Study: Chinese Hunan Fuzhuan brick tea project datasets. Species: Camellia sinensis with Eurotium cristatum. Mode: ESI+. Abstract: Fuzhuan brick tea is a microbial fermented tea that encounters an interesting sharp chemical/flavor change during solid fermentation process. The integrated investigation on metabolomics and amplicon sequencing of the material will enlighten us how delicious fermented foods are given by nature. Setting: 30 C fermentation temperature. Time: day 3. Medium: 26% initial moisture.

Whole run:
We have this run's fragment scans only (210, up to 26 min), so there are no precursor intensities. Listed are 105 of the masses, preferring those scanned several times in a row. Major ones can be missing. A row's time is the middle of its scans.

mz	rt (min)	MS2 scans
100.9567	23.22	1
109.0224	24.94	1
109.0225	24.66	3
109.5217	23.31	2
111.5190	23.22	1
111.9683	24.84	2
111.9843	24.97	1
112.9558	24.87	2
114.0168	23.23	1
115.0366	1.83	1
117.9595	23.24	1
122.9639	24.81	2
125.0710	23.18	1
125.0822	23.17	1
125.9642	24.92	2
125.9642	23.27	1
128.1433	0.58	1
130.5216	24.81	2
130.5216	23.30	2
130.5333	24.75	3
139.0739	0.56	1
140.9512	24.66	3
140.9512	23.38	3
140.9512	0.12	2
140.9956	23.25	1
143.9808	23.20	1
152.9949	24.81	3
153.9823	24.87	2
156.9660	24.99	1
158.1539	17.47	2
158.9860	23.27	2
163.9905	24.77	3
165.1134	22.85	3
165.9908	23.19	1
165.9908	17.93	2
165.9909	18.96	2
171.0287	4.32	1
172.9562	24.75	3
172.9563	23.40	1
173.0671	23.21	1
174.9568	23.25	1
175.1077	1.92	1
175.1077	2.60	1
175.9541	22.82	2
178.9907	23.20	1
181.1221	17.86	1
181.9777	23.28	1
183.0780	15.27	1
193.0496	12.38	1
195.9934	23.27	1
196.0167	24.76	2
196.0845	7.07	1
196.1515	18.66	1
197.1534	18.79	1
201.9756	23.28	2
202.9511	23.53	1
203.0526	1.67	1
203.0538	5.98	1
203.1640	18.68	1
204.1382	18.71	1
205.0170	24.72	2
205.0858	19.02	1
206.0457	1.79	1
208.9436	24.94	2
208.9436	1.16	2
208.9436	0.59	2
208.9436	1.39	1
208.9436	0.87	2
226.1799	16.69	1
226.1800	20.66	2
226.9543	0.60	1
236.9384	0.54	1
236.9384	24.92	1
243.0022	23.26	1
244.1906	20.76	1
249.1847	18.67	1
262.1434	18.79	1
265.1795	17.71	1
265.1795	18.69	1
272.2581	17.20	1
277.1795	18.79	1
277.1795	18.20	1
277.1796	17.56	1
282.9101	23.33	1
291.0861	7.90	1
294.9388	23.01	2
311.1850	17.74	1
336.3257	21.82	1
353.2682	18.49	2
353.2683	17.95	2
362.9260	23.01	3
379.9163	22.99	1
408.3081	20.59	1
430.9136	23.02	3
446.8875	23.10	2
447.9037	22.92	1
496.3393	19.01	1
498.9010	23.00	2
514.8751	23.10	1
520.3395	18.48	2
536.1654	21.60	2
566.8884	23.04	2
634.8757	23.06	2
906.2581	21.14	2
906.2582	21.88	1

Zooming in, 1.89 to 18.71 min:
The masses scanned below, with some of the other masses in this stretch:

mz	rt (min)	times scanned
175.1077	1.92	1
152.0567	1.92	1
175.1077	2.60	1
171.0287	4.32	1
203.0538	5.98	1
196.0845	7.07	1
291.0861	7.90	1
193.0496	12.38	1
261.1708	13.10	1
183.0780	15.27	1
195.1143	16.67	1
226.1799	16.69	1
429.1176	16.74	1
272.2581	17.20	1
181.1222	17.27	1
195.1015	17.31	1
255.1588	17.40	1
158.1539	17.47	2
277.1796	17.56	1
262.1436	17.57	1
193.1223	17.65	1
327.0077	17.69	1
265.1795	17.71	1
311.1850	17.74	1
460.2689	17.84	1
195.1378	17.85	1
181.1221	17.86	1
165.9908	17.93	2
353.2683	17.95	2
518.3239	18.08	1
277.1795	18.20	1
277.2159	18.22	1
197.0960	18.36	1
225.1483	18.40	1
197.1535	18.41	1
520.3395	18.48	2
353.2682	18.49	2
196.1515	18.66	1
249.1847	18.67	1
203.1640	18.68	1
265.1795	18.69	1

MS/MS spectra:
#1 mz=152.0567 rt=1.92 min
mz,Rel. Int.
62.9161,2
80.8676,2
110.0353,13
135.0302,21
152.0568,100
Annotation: The ion is C5H6N5O+. (p = 1.00).
Fragment ions:
  m/z 152.0568 precursor
  m/z 135.0302 C5H3N4O+ (loss of NH3)
  m/z 110.0353 C4H4N3O+ (loss of CH2N2)

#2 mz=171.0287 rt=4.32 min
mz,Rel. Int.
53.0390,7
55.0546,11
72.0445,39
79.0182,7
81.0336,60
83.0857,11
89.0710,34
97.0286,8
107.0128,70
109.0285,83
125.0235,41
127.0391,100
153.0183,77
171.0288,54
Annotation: [M+H]+, C7H6O5, O=C(O)c1cc(O)c(O)c(O)c1, Gallic acid [level 2].
Fragment ions:
  m/z 171.0288 precursor
  m/z 153.0183 C7H5O4+ (loss of H2O)
  m/z 127.0391 C6H7O3+ (loss of CO2)
  m/z 125.0235 C6H5O3+ (loss of CH2O2)
  m/z 109.0285 C6H5O2+ (loss of CH2O3)
  m/z 97.0286 C5H5O2+ (loss of C2H2O3)
  m/z 81.0336 C5H5O+ (loss of C2H2O4)
  m/z 53.0390 C4H5+

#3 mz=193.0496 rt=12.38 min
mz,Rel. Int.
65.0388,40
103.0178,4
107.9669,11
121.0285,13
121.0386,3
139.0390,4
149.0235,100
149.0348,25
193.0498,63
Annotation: The ion is C10H9O4+. (p = 1.00).
Fragment ions:
  m/z 193.0498 precursor
  m/z 149.0235 C8H5O3+ (loss of C2H4O)
  m/z 139.0390 C7H7O3+ (loss of C3H2O)
  m/z 121.0285 C7H5O2+ (loss of C3H4O2)
  m/z 65.0388 C5H5+

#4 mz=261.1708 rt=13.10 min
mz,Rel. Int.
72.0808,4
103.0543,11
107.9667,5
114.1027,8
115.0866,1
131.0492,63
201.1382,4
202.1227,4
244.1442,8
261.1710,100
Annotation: Ion C14H21N4O+, likely [M+H]+ of C14H20N4O; structure open. (p = 0.99).
Possible structures for C14H20N4O [M+H]+ (probability):
  N-[4-(diaminomethylideneamino)butyl]-3-phenylprop-2-enamide, N=C(N)NCCCCNC(=O)C=Cc1ccccc1 (in silico) (0.23)
  none of these (0.77)
Fragment ions:
  m/z 261.1710 precursor
  m/z 244.1442 C14H18N3O+ (loss of NH3)
  m/z 202.1227 C13H16NO+ (loss of CH5N3)
  m/z 201.1382 C13H17N2+ (loss of CH4N2O)
  m/z 131.0492 C9H7O+
  m/z 114.1027 C5H12N3+
  m/z 103.0543 C8H7+
  m/z 72.0808 C4H10N+

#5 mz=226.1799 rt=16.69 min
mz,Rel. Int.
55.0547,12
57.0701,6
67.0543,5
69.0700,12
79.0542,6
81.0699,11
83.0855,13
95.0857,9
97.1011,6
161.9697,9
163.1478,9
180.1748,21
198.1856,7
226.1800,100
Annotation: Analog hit: FA 13:1;O2 | [M+H-H2O]+ | delta -0.9840 | +HN -O. That gives C13H24NO2+. Most simply O replaced by NH (such as acid to amide), position undetermined. The scaffold is a hypothesis.
Fragment ions:
  m/z 226.1800 precursor
  m/z 180.1748 C12H22N+ (loss of CH2O2)
  m/z 163.1478 C12H19+ (loss of CH5NO2)
  m/z 97.1011 C7H13+
  m/z 95.0857 C7H11+
  m/z 83.0855 C6H11+
  m/z 81.0699 C6H9+
  m/z 79.0542 C6H7+
  m/z 69.0700 C5H9+
  m/z 67.0543 C5H7+
  m/z 57.0701 C4H9+
  m/z 55.0547 C4H7+

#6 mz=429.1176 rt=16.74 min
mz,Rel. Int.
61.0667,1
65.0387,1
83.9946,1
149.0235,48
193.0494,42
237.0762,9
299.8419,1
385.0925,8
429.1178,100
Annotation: The ion is C22H21O9+. (p = 0.98).
Fragment ions:
  m/z 429.1178 precursor
  m/z 385.0925 C20H17O8+ (loss of C2H4O)
  m/z 237.0762 C12H13O5+
  m/z 193.0494 C10H9O4+
  m/z 149.0235 C8H5O3+

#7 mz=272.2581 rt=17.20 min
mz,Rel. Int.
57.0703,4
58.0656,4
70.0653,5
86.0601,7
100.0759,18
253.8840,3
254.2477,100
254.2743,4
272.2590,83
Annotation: Ion C16H34NO2+, likely [M+H]+ of C16H33NO2; structure open. (p = 0.80).
Possible structures for C16H33NO2 [M+H]+ (probability):
  CCCCCCCCCCCCN1CCOC(O)C1 (in silico) (0.11)
  none of these (0.89)
Fragment ions:
  m/z 272.2590 precursor
  m/z 254.2477 C16H32NO+ (loss of H2O)
  m/z 100.0759 C5H10NO+
  m/z 86.0601 C4H8NO+
  m/z 70.0653 C4H8N+
  m/z 58.0656 C3H8N+

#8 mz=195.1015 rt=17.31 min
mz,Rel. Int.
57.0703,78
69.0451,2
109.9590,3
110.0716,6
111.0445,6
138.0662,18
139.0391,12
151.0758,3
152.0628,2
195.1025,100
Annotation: Ion C11H15O3+, likely [M+H]+ of C11H14O3; structure open. (p = 0.97).
Fragment ions:
  m/z 195.1025 precursor
  m/z 139.0391 C7H7O3+ (loss of C4H8)
  m/z 111.0445 C6H7O2+ (loss of C5H8O)
  m/z 57.0703 C4H9+

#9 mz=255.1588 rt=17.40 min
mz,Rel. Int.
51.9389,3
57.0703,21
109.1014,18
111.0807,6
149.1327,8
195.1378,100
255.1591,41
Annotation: Tentative composition C14H23O4+. (p = 0.83).
Fragment ions:
  m/z 255.1591 precursor
  m/z 195.1378 C12H19O2+ (loss of C2H4O2)
  m/z 149.1327 C11H17+
  m/z 111.0807 C7H11O+
  m/z 109.1014 C8H13+
  m/z 57.0703 C4H9+

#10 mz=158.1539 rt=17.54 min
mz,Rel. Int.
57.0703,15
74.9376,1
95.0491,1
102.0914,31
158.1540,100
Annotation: Ion C9H20NO+, likely [M+H]+ of C9H19NO; structure open. (p = 0.93).
Possible structures for C9H19NO [M+H]+ (probability):
  N,N-dibutylformamide, CCCCN(C=O)CCCC (0.35)
  N-tert-butyl-2,2-dimethylpropanamide, CC(C)(C)NC(=O)C(C)(C)C (0.06)
  none of these (0.59)
Fragment ions:
  m/z 158.1540 precursor
  m/z 102.0914 C5H12NO+ (loss of C4H8)
  m/z 57.0703 C4H9+

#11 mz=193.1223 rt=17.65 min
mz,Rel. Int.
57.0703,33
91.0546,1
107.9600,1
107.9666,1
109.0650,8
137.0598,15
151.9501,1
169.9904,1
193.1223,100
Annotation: Ion C12H17O2+, likely [M+H]+ of C12H16O2; structure open. (p = 0.97).
Possible structures for C12H16O2 [M+H]+ (probability):
  3-tert-butyl-4-methoxybenzaldehyde, COc1ccc(C=O)cc1C(C)(C)C (0.10)
  5-tert-butyl-2-methoxybenzaldehyde, COc1ccc(C(C)(C)C)cc1C=O (0.05)
  none of these (0.85)
Fragment ions:
  m/z 193.1223 precursor
  m/z 137.0598 C8H9O2+ (loss of C4H8)
  m/z 109.0650 C7H9O+ (loss of C5H8O)
  m/z 57.0703 C4H9+

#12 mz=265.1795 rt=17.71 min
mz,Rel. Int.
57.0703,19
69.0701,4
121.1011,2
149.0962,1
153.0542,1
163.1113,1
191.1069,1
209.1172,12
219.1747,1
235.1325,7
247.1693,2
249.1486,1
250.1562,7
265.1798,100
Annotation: The ion is C16H25O3+. (p = 0.99).
Fragment ions:
  m/z 265.1798 precursor
  m/z 250.1562 C15H22O3+•
  m/z 249.1486 C15H21O3+ (loss of CH4)
  m/z 247.1693 C16H23O2+ (loss of H2O)
  m/z 235.1325 C14H19O3+ (loss of C2H6)
  m/z 219.1747 C15H23O+ (loss of CH2O2)
  m/z 209.1172 C12H17O3+ (loss of C4H8)
  m/z 121.1011 C9H13+
  m/z 69.0701 C5H9+
  m/z 57.0703 C4H9+

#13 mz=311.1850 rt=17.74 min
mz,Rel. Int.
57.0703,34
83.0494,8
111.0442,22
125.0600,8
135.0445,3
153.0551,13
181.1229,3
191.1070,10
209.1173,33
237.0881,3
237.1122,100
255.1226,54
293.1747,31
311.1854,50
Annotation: The ion is C17H27O5+. (p = 0.99).
Fragment ions:
  m/z 311.1854 precursor
  m/z 293.1747 C17H25O4+ (loss of H2O)
  m/z 255.1226 C13H19O5+ (loss of C4H8)
  m/z 237.1122 C13H17O4+ (loss of C4H10O)
  m/z 209.1173 C12H17O3+
  m/z 191.1070 C12H15O2+
  m/z 153.0551 C8H9O3+
  m/z 125.0600 C7H9O2+
  m/z 111.0442 C6H7O2+
  m/z 83.0494 C5H7O+
  m/z 57.0703 C4H9+

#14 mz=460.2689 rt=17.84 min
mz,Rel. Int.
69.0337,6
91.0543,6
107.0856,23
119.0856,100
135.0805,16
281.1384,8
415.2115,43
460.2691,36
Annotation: The ion is best explained as C26H38NO6+.
Fragment ions:
  m/z 460.2691 precursor
  m/z 415.2115 C24H31O6+ (loss of C2H7N)
  m/z 281.1384 C15H21O5+
  m/z 135.0805 C9H11O+
  m/z 119.0856 C9H11+
  m/z 107.0856 C8H11+
  m/z 91.0543 C7H7+
  m/z 69.0337 C4H5O+

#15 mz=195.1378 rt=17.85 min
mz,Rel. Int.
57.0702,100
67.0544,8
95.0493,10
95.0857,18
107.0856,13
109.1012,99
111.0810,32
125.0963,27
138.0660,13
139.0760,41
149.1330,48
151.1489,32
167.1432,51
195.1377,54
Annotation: The ion is C12H19O2+. (p = 1.00).
Fragment ions:
  m/z 195.1377 precursor
  m/z 167.1432 C11H19O+ (loss of CO)
  m/z 151.1489 C11H19+ (loss of CO2)
  m/z 149.1330 C11H17+ (loss of CH2O2)
  m/z 139.0760 C8H11O2+ (loss of C4H8)
  m/z 125.0963 C8H13O+ (loss of C4H6O)
  m/z 111.0810 C7H11O+ (loss of C5H8O)
  m/z 109.1012 C8H13+ (loss of C4H6O2)
  m/z 107.0856 C8H11+ (loss of C4H8O2)
  m/z 95.0857 C7H11+
  m/z 95.0493 C6H7O+
  m/z 67.0544 C5H7+
  m/z 57.0702 C4H9+

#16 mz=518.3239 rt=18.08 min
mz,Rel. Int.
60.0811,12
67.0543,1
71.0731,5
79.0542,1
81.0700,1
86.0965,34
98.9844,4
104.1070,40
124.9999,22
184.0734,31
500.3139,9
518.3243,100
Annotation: lysophosphatidylcholine; LPC 18:3; C26H48NO7P; [M+H]+.
Fragment ions:
  m/z 518.3243 precursor
  m/z 500.3139 C26H47NO6P+ (loss of H2O)
  m/z 184.0734 C5H15NO4P+
  m/z 124.9999 C2H6O4P+
  m/z 104.1070 C5H14NO+
  m/z 98.9844 H4O4P+
  m/z 86.0965 C5H12N+
  m/z 60.0811 C3H10N+

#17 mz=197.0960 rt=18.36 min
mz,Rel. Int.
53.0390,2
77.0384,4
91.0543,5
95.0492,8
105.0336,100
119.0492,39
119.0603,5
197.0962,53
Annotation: Ion C14H13O+, likely [M+H]+ of C14H12O; structure open. (p = 0.96).
Possible structures for C14H12O [M+H]+ (probability):
  4-Methylbenzophenone, Cc1ccc(C(=O)c2ccccc2)cc1 (0.49)
  (3-methylphenyl)-phenylmethanone, Cc1cccc(C(=O)c2ccccc2)c1 (0.05)
  (6-methylidenecyclohexa-2,4-dien-1-ylidene)-phenylmethanol, C=c1ccccc1=C(O)c1ccccc1 (0.03)
  none of these (0.43)
Fragment ions:
  m/z 197.0962 precursor
  m/z 119.0492 C8H7O+ (loss of C6H6)
  m/z 105.0336 C7H5O+ (loss of C7H8)
  m/z 95.0492 C6H7O+
  m/z 91.0543 C7H7+

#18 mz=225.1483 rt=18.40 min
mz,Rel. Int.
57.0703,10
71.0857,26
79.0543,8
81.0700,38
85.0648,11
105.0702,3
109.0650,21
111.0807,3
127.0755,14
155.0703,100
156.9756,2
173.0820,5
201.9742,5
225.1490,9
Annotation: The ion is C13H21O3+. (p = 0.99).
Fragment ions:
  m/z 225.1490 precursor
  m/z 155.0703 C8H11O3+ (loss of C5H10)
  m/z 127.0755 C7H11O2+ (loss of C6H10O)
  m/z 109.0650 C7H9O+
  m/z 85.0648 C5H9O+
  m/z 81.0700 C6H9+
  m/z 79.0543 C6H7+
  m/z 71.0857 C5H11+
  m/z 57.0703 C4H9+

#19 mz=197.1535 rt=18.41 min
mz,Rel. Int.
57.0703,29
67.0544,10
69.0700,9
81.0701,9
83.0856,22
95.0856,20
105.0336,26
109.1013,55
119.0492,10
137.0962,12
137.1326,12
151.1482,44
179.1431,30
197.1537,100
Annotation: Ion C12H21O2+, likely [M+H]+ of C12H20O2; structure open. (p = 0.80).
Fragment ions:
  m/z 197.1537 precursor
  m/z 179.1431 C12H19O+ (loss of H2O)
  m/z 151.1482 C11H19+ (loss of CH2O2)
  m/z 137.1326 C10H17+ (loss of C2H4O2)
  m/z 137.0962 C9H13O+ (loss of C3H8O)
  m/z 109.1013 C8H13+ (loss of C4H8O2)
  m/z 95.0856 C7H11+
  m/z 83.0856 C6H11+
  m/z 81.0701 C6H9+
  m/z 69.0700 C5H9+
  m/z 67.0544 C5H7+
  m/z 57.0703 C4H9+

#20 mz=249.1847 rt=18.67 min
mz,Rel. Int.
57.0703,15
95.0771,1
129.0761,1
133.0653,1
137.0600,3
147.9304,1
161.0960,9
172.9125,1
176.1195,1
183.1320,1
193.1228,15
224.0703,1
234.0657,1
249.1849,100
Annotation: The ion is C16H25O2+. (p = 0.99).
Fragment ions:
  m/z 249.1849 precursor
  m/z 193.1228 C12H17O2+ (loss of C4H8)
  m/z 161.0960 C11H13O+ (loss of C5H12O)
  m/z 137.0600 C8H9O2+
  m/z 133.0653 C9H9O+
  m/z 57.0703 C4H9+

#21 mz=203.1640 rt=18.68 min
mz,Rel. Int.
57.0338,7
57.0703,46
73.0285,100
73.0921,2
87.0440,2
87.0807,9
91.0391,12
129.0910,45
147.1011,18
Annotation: Ion C11H23O3+, likely [M+H]+ of C11H22O3; structure open. (p = 0.96).
Possible structures for C11H22O3 [M+H]+ (probability):
  butyl 3-butoxypropanoate, CCCCOCCC(=O)OCCCC (0.07)
  2,3-dibutoxypropanal, CCCCOCC(C=O)OCCCC (0.04)
  1,1-dibutoxypropan-2-one, CCCCOC(OCCCC)C(C)=O (0.04)
  1,3-dibutoxypropan-2-one, CCCCOCC(=O)COCCCC (in silico) (0.04)
  none of these (0.81)
Fragment ions:
  m/z 147.1011 C7H15O3+ (loss of C4H8)
  m/z 129.0910 C7H13O2+ (loss of C4H10O)
  m/z 91.0391 C3H7O3+
  m/z 87.0807 C5H11O+
  m/z 73.0285 C3H5O2+
  m/z 57.0703 C4H9+
  m/z 57.0338 C3H5O+

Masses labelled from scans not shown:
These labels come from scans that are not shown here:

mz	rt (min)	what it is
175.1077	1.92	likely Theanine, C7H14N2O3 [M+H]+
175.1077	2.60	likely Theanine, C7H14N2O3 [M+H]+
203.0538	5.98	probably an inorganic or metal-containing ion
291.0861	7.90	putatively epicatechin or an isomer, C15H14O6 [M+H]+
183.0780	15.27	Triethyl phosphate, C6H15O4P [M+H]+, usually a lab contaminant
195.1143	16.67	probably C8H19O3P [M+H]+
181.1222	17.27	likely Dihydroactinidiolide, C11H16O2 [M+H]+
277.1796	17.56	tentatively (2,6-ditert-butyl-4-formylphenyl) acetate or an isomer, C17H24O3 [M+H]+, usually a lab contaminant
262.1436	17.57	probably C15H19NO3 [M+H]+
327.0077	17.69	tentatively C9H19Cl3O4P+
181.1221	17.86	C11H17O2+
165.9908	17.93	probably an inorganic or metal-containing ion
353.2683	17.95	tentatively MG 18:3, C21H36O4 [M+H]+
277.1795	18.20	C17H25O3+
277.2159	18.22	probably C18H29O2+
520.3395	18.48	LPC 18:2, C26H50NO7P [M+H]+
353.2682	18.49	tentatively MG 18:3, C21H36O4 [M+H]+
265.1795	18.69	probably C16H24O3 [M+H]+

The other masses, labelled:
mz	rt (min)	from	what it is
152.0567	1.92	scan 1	C5H6N5O+
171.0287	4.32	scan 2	putatively Gallic acid, C7H6O5 [M+H]+
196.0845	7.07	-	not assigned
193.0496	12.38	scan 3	C10H9O4+
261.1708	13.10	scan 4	probably C14H20N4O [M+H]+
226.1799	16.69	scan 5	C13H24NO2+
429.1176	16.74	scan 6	C22H21O9+
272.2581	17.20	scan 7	probably C16H33NO2 [M+H]+
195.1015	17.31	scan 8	probably C11H14O3 [M+H]+
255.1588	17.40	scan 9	tentatively C14H23O4+
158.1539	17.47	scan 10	probably C9H19NO [M+H]+
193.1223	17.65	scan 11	probably C12H16O2 [M+H]+
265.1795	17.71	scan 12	C16H25O3+
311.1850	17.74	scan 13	C17H27O5+
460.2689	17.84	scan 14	C26H38NO6+
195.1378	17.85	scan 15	C12H19O2+
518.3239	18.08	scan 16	LPC 18:3, C26H48NO7P [M+H]+
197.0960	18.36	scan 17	probably C14H12O [M+H]+
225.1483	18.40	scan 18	C13H21O3+
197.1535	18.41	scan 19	probably C12H20O2 [M+H]+
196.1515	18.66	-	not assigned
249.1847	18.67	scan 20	C16H25O2+
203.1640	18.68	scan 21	probably C11H22O3 [M+H]+